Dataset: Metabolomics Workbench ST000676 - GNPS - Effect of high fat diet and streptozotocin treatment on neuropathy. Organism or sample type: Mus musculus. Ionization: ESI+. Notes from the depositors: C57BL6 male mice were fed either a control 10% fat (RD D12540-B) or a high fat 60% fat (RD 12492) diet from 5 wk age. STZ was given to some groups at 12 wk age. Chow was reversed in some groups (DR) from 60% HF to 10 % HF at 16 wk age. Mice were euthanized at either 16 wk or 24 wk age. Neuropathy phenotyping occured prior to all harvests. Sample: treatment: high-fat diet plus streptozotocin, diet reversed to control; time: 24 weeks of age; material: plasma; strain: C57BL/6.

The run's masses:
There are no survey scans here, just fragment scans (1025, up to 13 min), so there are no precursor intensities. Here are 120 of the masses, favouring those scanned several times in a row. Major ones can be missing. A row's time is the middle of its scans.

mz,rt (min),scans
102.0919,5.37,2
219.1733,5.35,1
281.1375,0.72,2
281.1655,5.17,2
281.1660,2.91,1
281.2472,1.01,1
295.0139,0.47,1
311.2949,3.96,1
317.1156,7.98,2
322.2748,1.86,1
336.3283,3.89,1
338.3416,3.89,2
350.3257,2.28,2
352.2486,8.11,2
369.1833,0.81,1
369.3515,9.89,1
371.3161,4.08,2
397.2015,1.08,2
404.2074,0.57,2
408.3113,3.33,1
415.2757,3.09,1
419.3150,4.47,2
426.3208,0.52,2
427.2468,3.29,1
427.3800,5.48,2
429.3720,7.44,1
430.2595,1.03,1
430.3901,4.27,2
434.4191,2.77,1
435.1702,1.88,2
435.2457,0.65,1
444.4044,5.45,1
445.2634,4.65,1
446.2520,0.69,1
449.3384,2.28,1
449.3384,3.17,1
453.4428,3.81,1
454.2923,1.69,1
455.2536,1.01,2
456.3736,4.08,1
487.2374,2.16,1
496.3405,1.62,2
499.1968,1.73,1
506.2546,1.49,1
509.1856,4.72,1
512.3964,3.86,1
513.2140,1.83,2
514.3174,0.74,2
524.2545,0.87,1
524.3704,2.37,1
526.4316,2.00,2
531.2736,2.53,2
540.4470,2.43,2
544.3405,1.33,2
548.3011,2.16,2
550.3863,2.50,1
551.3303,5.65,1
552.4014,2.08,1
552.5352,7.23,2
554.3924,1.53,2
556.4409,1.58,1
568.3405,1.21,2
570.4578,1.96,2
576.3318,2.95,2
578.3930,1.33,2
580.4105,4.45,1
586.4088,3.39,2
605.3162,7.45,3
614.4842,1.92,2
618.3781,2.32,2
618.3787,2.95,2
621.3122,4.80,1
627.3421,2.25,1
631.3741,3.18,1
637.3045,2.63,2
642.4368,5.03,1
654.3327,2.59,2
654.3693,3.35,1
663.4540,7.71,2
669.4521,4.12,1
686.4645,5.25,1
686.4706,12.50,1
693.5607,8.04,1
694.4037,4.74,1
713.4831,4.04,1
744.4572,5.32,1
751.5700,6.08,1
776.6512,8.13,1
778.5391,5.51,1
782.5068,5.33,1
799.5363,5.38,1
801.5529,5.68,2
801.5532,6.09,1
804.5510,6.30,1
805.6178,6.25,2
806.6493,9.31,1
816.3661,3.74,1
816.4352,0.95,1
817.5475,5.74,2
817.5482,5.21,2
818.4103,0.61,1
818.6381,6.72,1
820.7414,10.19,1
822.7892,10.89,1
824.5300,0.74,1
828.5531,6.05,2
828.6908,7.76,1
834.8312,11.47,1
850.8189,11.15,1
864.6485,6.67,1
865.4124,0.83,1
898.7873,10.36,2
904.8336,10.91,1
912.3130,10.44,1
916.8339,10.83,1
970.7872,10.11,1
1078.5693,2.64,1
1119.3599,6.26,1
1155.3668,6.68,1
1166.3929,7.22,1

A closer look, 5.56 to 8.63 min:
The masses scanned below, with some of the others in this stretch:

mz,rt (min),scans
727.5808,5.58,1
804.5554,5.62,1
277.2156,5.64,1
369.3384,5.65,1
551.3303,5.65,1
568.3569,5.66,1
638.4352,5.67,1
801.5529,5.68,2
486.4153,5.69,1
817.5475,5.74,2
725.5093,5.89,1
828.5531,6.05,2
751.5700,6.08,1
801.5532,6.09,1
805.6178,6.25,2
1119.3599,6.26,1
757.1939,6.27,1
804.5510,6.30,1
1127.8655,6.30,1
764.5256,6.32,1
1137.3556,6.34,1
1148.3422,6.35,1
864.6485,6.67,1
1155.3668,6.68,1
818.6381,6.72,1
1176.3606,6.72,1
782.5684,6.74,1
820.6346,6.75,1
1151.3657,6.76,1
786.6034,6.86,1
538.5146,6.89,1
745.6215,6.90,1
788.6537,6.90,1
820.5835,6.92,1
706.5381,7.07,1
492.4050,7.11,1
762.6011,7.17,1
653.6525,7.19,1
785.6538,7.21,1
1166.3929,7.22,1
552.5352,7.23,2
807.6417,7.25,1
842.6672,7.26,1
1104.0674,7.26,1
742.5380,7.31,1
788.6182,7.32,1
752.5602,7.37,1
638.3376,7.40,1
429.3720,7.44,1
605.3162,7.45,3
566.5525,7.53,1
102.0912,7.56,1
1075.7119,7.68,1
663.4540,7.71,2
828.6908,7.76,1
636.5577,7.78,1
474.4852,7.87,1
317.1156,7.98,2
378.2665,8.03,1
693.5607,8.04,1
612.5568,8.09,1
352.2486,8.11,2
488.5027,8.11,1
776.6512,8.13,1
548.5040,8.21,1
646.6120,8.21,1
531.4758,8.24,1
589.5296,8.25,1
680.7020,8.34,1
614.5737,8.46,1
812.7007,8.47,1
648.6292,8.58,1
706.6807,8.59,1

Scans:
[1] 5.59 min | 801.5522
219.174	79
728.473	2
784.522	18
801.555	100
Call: Tentatively Irganox 3114, CC(C)(C)c1cc(Cn2c(=O)n(Cc3cc(C(C)(C)C)c(O)c(C(C)(C)C)c3)c(=O)n(Cc3cc(C(C)(C)C)c(O)c(C(C)(C)C)c3)c2=O)cc(C(C)(C)C)c1O (C48H69N3O6, [M+NH4]+).
Chance of each structure for C48H69N3O6 [M+NH4]+:
  0.65 Irganox 3114, CC(C)(C)c1cc(Cn2c(=O)n(Cc3cc(C(C)(C)C)c(O)c(C(C)(C)C)c3)c(=O)n(Cc3cc(C(C)(C)C)c(O)c(C(C)(C)C)c3)c2=O)cc(C(C)(C)C)c1O
  0.35 not listed
Peaks:
  219.174 C15H23O+
  784.522 C48H70N3O6+ (loss of NH3)
  801.555 C48H73N4O6+ precursor

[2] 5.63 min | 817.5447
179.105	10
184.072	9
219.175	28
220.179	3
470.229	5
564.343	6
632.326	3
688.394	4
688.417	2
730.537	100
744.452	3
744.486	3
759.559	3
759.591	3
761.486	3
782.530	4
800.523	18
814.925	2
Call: Ion formula probably C48H73N4O7+. A better scan would help confirm this.

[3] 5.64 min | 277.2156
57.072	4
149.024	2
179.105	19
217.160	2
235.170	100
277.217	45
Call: Formula candidates: C18H29O2+ 0.30.

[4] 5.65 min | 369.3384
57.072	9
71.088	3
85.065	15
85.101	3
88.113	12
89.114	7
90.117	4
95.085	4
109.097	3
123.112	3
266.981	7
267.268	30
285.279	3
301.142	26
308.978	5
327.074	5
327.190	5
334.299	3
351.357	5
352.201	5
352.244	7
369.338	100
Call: Ion formula probably C23H45O3+. A better scan would help confirm this.

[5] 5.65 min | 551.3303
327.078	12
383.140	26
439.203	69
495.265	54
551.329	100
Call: Tentatively bis(2,4-ditert-butylphenyl) phenyl phosphate, CC(C)(C)c1ccc(OP(=O)(Oc2ccccc2)Oc2ccc(C(C)(C)C)cc2C(C)(C)C)c(C(C)(C)C)c1 (C34H47O4P, [M+H]+).
Chance of each structure for C34H47O4P [M+H]+:
  0.55 bis(2,4-ditert-butylphenyl) phenyl phosphate, CC(C)(C)c1ccc(OP(=O)(Oc2ccccc2)Oc2ccc(C(C)(C)C)cc2C(C)(C)C)c(C(C)(C)C)c1
  0.45 not listed
Peaks:
  327.078 C18H16O4P+
  383.140 C22H24O4P+
  439.203 C26H32O4P+
  495.265 C30H40O4P+ (loss of C4H8)
  551.329 C34H48O4P+ precursor

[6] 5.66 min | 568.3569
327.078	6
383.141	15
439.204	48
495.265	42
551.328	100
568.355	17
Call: Elutes with scan 5, and together they fit one molecule, C34H47O4P, as [M+H]+ there and [M+NH4]+ here. That would make the ion C34H51NO4P+.
Chance of each structure for C34H47O4P [M+NH4]+:
  0.22 bis(2,4-ditert-butylphenyl) phenyl phosphate, CC(C)(C)c1ccc(OP(=O)(Oc2ccccc2)Oc2ccc(C(C)(C)C)cc2C(C)(C)C)c(C(C)(C)C)c1
  0.12 CC(C)(C)c1ccc(OP(=O)(Oc2ccc(C(C)(C)C)cc2)Oc2ccc(C(C)(C)C)cc2C(C)(C)C)cc1 (in silico)
  0.66 not listed
Peaks:
  327.078 C18H16O4P+
  383.141 C22H24O4P+
  439.204 C26H32O4P+
  495.265 C30H40O4P+ (loss of C4H11N)
  551.328 C34H48O4P+ (loss of NH3)
  568.355 C34H51NO4P+ precursor

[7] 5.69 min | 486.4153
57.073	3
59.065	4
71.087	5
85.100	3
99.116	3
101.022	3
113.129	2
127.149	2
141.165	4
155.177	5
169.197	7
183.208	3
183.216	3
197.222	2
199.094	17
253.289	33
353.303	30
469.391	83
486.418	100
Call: Formula candidates: C28H56NO5+ 0.85. The first would be C28H52O5 as [M+NH4]+. Under C28H56NO5+: peaks explained: 469.391 C28H53O5+, 353.303 C22H41O3+, 253.289 C18H37+, 99.116 C7H15+.

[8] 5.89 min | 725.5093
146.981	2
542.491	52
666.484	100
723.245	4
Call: Ion formula probably C41H74O8P+. A better scan would help confirm this.

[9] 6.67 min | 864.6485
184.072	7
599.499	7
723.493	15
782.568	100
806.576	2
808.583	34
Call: Tentatively the lipid PC 42:5 (C50H90NO8P, [M+H]+).
Peaks:
  184.072 C5H15NO4P+
  599.499 C39H67O4+
  723.493 C41H72O8P+
  782.568 C44H81NO8P+ (loss of C6H10)
  808.583 C46H83NO8P+ (loss of C4H8)

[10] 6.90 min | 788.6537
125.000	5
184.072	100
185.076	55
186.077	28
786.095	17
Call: [M+H]+ of PC O-37:1, C45H90NO7P (rule-based lipid annotation).
Peaks:
  125.000 C2H6O4P+
  184.072 C5H15NO4P+

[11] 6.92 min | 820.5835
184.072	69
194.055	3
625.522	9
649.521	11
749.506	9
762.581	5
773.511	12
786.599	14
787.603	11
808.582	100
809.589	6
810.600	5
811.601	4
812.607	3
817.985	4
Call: Ion formula probably C47H83NO8P+.
Peaks:
  184.072 C5H15NO4P+
  749.506 C43H74O8P+ (loss of C4H9N)
  762.581 C45H81NO6P+ (loss of C2H2O2)

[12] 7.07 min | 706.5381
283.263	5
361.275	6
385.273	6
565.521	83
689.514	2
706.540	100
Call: [M+H]+ of PE 33:0, C38H76NO8P (rule-based lipid annotation).
Peaks:
  283.263 C18H35O2+
  361.275 C23H37O3+
  565.521 C36H69O4+
  706.540 C38H77NO8P+ precursor

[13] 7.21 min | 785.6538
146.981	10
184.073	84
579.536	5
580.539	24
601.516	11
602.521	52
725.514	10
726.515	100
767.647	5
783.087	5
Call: Ion formula C45H90N2O6P+; adduct and structure open.

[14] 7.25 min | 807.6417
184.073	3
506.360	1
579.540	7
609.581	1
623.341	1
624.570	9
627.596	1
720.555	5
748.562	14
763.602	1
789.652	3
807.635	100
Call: Probably SM 40:2;O2, C45H89N2O6P, as [M+Na]+. A better scan would help confirm this.
Peaks:
  748.562 C42H80NNaO6P+ (loss of C3H9N)
  807.635 C45H89N2NaO6P+ precursor

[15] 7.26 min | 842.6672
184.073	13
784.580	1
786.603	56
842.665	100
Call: Likely formula C48H92NO8P ([M+H]+, ion C48H93NO8P+). Likely class: Glycerophospholipids.
Peaks:
  184.073 C5H15NO4P+
  786.603 C44H85NO8P+ (loss of C4H8)
  842.665 C48H93NO8P+ precursor

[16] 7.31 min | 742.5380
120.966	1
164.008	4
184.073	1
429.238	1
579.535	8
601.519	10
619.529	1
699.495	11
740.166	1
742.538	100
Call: Ion formula C39H78NNaO8P+; adduct and structure open.
Peaks:
  164.008 C2H8NNaO4P+
  429.238 C20H39NaO6P+
  579.535 C37H71O4+
  699.495 C37H73NaO8P+ (loss of C2H5N)
  742.538 C39H78NNaO8P+ precursor

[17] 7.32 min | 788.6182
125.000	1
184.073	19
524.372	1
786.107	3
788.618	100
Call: Likely formula C44H86NO8P ([M+H]+, ion C44H87NO8P+). Likely class: Glycerophospholipids.
Peaks:
  125.000 C2H6O4P+
  184.073 C5H15NO4P+
  524.372 C26H55NO7P+
  788.618 C44H87NO8P+ precursor

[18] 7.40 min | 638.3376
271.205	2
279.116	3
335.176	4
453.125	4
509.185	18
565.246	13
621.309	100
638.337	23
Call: Ion formula probably C33H54NO7P2+.
Chance of each structure for C33H50O7P2 [M+NH4]+:
  0.39 CC(C)(C)c1ccc(OP2OCC3(CO2)COP(=O)(Oc2ccc(C(C)(C)C)cc2C(C)(C)C)OC3)c(C(C)(C)C)c1
  0.61 not listed
Peaks:
  453.125 C21H27O7P2+
  509.185 C25H35O7P2+
  565.246 C29H43O7P2+ (loss of C4H11N)
  621.309 C33H51O7P2+ (loss of NH3)
  638.337 C33H54NO7P2+ precursor

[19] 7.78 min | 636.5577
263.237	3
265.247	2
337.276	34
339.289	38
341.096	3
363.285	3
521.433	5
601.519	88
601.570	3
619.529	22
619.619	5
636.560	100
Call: Level 4: C39H74NO5+.
Peaks:
  337.276 C24H35N+•
  339.289 C21H39O3+
  601.519 C39H69O4+ (loss of H2O + NH3)
  619.529 C39H71O5+ (loss of NH3)
  636.560 C39H74NO5+ precursor

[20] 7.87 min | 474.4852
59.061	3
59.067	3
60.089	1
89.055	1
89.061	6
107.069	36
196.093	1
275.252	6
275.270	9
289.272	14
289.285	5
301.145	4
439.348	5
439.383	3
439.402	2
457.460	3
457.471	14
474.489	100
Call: Ion formula probably C29H64NO3+. A better scan would help confirm this.
Chance of each structure for C29H60O3 [M+NH4]+:
  0.24 1-[2-(2-dodecoxyethoxy)ethoxy]tridecane, CCCCCCCCCCCCCOCCOCCOCCCCCCCCCCCC
  0.76 not listed
Peaks:
  107.069 C4H11O3+
  289.272 C17H37O3+
  457.460 C29H61O3+ (loss of NH3)
  474.489 C29H64NO3+ precursor

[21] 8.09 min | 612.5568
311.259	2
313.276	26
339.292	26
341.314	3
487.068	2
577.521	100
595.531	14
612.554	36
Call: Ion formula C37H74NO5+; adduct and structure open. Likely class: Glycerolipids.
Peaks:
  313.276 C22H35N+•
  577.521 C37H69O4+ (loss of H2O + NH3)
  595.531 C37H71O5+ (loss of NH3)
  612.554 C37H74NO5+ precursor

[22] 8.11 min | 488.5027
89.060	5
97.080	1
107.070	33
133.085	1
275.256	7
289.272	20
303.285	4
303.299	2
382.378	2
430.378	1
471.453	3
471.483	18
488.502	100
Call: Likely formula C30H62O3 ([M+NH4]+, ion C30H66NO3+).
Chance of each structure for C30H62O3 [M+NH4]+:
  0.22 1-[2-(2-tridecoxyethoxy)ethoxy]tridecane, CCCCCCCCCCCCCOCCOCCOCCCCCCCCCCCCC
  0.09 1-[2-(2-dodecoxyethoxy)ethoxy]tetradecane, CCCCCCCCCCCCCCOCCOCCOCCCCCCCCCCCC
  0.04 CCCCCCCCCCCCCCCCCCCCCCCCCCOCCOCCO (in silico)
  0.65 not listed
Peaks:
  107.070 C4H11O3+
  275.256 C16H35O3+
  289.272 C17H37O3+
  488.502 C30H66NO3+ precursor

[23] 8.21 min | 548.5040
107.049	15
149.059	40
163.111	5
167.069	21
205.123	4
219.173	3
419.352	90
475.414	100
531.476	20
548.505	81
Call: [M+NH4]+ of C35H62O3; probably Irganox 1076, CCCCCCCCCCCCCCCCCCOC(=O)CCc1cc(C(C)(C)C)c(O)c(C(C)(C)C)c1 or a near isomer.
Peaks:
  107.049 C7H7O+
  149.059 C9H9O2+
  163.111 C11H15O+
  167.069 C9H11O3+
  419.352 C27H47O3+
  475.414 C31H55O3+ (loss of C4H11N)
  531.476 C35H63O3+ (loss of NH3)
  548.505 C35H66NO3+ precursor

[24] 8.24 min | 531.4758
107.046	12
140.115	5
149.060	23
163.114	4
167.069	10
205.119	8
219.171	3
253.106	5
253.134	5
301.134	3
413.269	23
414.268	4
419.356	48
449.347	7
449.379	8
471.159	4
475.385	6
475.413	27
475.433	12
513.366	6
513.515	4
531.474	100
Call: Elutes with scan 23, and the two masses fit one molecule, C35H62O3, as [M+NH4]+ there and [M+H]+ here. So this ion is probably C35H63O3+.

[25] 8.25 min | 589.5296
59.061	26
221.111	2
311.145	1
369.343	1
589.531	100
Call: Ion formula C37H69N2O3+; adduct and structure open. Another ion of the same compound would help confirm this.
Peaks:
  59.061 C2H7N2+
  589.531 C37H69N2O3+ precursor

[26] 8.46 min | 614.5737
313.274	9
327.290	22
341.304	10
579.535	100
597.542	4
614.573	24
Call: Lipid: DG 34:0 (C37H72O5, [M+NH4]+). Sum composition; the individual chains are not resolved.
Peaks:
  313.274 C19H37O3+
  327.290 C20H39O3+
  341.304 C21H41O3+
  579.535 C37H71O4+ (loss of H2O + NH3)
  597.542 C37H73O5+ (loss of NH3)
  614.573 C37H76NO5+ precursor

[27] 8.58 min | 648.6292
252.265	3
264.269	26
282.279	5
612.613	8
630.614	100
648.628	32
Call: Likely formula C42H81NO3 ([M+H]+, ion C42H82NO3+). Likely class: Sphingolipids.
Peaks:
  264.269 C18H34N+
  282.279 C18H36NO+
  630.614 C42H80NO2+ (loss of H2O)
  648.628 C42H82NO3+ precursor

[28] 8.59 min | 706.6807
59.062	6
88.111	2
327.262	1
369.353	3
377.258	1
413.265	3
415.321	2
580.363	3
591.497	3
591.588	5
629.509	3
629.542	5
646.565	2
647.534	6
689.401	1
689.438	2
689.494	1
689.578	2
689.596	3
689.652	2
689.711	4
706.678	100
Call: Losses from the precursor: NH3 to 689.652. Fragments with one fitting formula: 88.111 C5H14N+.

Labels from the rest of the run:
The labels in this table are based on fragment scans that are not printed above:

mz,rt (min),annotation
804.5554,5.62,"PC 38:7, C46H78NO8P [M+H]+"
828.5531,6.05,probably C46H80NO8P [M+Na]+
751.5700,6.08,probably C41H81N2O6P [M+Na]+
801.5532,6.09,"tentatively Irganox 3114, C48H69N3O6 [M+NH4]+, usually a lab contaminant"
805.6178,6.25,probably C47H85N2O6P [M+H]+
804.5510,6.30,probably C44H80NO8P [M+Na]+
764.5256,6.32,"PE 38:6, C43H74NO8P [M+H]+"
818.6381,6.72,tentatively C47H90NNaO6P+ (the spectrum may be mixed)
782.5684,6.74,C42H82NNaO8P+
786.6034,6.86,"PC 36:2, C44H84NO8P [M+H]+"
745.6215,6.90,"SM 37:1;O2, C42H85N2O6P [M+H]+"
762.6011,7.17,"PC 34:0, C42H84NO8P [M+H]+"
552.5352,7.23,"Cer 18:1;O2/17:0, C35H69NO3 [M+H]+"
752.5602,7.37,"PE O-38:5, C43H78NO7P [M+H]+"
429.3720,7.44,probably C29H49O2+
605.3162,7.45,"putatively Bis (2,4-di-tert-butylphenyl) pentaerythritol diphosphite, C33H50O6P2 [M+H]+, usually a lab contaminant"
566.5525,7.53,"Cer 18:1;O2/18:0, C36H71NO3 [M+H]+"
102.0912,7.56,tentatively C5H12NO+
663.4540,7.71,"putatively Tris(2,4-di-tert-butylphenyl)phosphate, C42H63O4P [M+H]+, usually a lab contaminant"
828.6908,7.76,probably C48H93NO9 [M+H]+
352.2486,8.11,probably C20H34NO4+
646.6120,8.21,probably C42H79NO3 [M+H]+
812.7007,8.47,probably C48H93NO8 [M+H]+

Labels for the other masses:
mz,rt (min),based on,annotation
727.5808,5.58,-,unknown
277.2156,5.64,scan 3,unknown
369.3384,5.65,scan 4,tentatively C23H45O3+
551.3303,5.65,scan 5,"tentatively bis(2,4-ditert-butylphenyl) phenyl phosphate, C34H47O4P [M+H]+, usually a lab contaminant"
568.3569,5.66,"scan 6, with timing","probably [M+NH4]+ of the molecule that gives 551.3303 (tentatively bis(2,4-ditert-butylphenyl) phenyl phosphate), usually a lab contaminant"
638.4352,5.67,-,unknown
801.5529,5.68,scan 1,"tentatively Irganox 3114, C48H69N3O6 [M+NH4]+, usually a lab contaminant"
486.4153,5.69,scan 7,unknown
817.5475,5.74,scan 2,tentatively C48H73N4O7+
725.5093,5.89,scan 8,tentatively C41H74O8P+
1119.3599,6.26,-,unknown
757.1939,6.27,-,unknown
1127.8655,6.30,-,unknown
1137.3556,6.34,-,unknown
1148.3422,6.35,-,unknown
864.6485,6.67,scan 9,"tentatively PC 42:5, C50H90NO8P [M+H]+"
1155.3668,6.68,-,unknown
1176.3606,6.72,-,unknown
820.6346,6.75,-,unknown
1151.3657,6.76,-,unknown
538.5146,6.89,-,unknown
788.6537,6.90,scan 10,"PC O-37:1, C45H90NO7P [M+H]+"
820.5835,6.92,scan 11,tentatively C47H83NO8P+
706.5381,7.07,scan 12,"PE 33:0, C38H76NO8P [M+H]+"
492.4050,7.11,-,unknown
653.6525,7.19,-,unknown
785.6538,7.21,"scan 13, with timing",probably [M+H]+ of the molecule that gives 807.6417 (likely SM 40:2;O2)
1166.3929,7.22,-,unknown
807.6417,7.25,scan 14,"likely SM 40:2;O2, C45H89N2O6P [M+Na]+"
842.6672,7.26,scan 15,probably C48H92NO8P [M+H]+
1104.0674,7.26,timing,probably [2M+H]+ of the molecule that gives 552.5352 (Cer 18:1;O2/17:0)
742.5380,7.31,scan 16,C39H78NNaO8P+
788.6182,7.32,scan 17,probably C44H86NO8P [M+H]+
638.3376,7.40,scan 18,tentatively C33H54NO7P2+
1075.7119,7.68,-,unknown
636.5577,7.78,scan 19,C39H74NO5+
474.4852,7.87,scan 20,tentatively C29H64NO3+
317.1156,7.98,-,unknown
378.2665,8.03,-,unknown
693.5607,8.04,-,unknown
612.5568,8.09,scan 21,C37H74NO5+
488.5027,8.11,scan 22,probably C30H62O3 [M+NH4]+
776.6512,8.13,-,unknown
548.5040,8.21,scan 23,"likely Irganox 1076 or an isomer, C35H62O3 [M+NH4]+, usually a lab contaminant"
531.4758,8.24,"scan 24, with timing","probably [M+H]+ of the molecule that gives 548.5040 (likely Irganox 1076 or an isomer), usually a lab contaminant"
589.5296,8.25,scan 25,probably C37H69N2O3+
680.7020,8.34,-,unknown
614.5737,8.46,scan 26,"DG 34:0, C37H72O5 [M+NH4]+"
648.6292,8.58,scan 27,probably C42H81NO3 [M+H]+
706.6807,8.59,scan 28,unknown

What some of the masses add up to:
- At 5.65 min, 2 masses probably come from one molecule, tentatively bis(2,4-ditert-butylphenyl) phenyl phosphate (C34H47O4P), usually a lab contaminant: 551.3303 [M+H]+ and 568.3569 [M+NH4]+.
- At 7.23 min, 2 masses probably come from one molecule, Cer 18:1;O2/17:0 (C35H69NO3): 552.5352 [M+H]+ and 1104.0674 [2M+H]+.
- At 7.25 min, 2 masses probably come from one molecule, likely SM 40:2;O2 (C45H89N2O6P): 807.6417 [M+Na]+ and 785.6538 [M+H]+.
- At 8.21 min, 2 masses probably come from one molecule, likely Irganox 1076 or an isomer (C35H62O3), usually a lab contaminant: 548.5040 [M+NH4]+ and 531.4758 [M+H]+.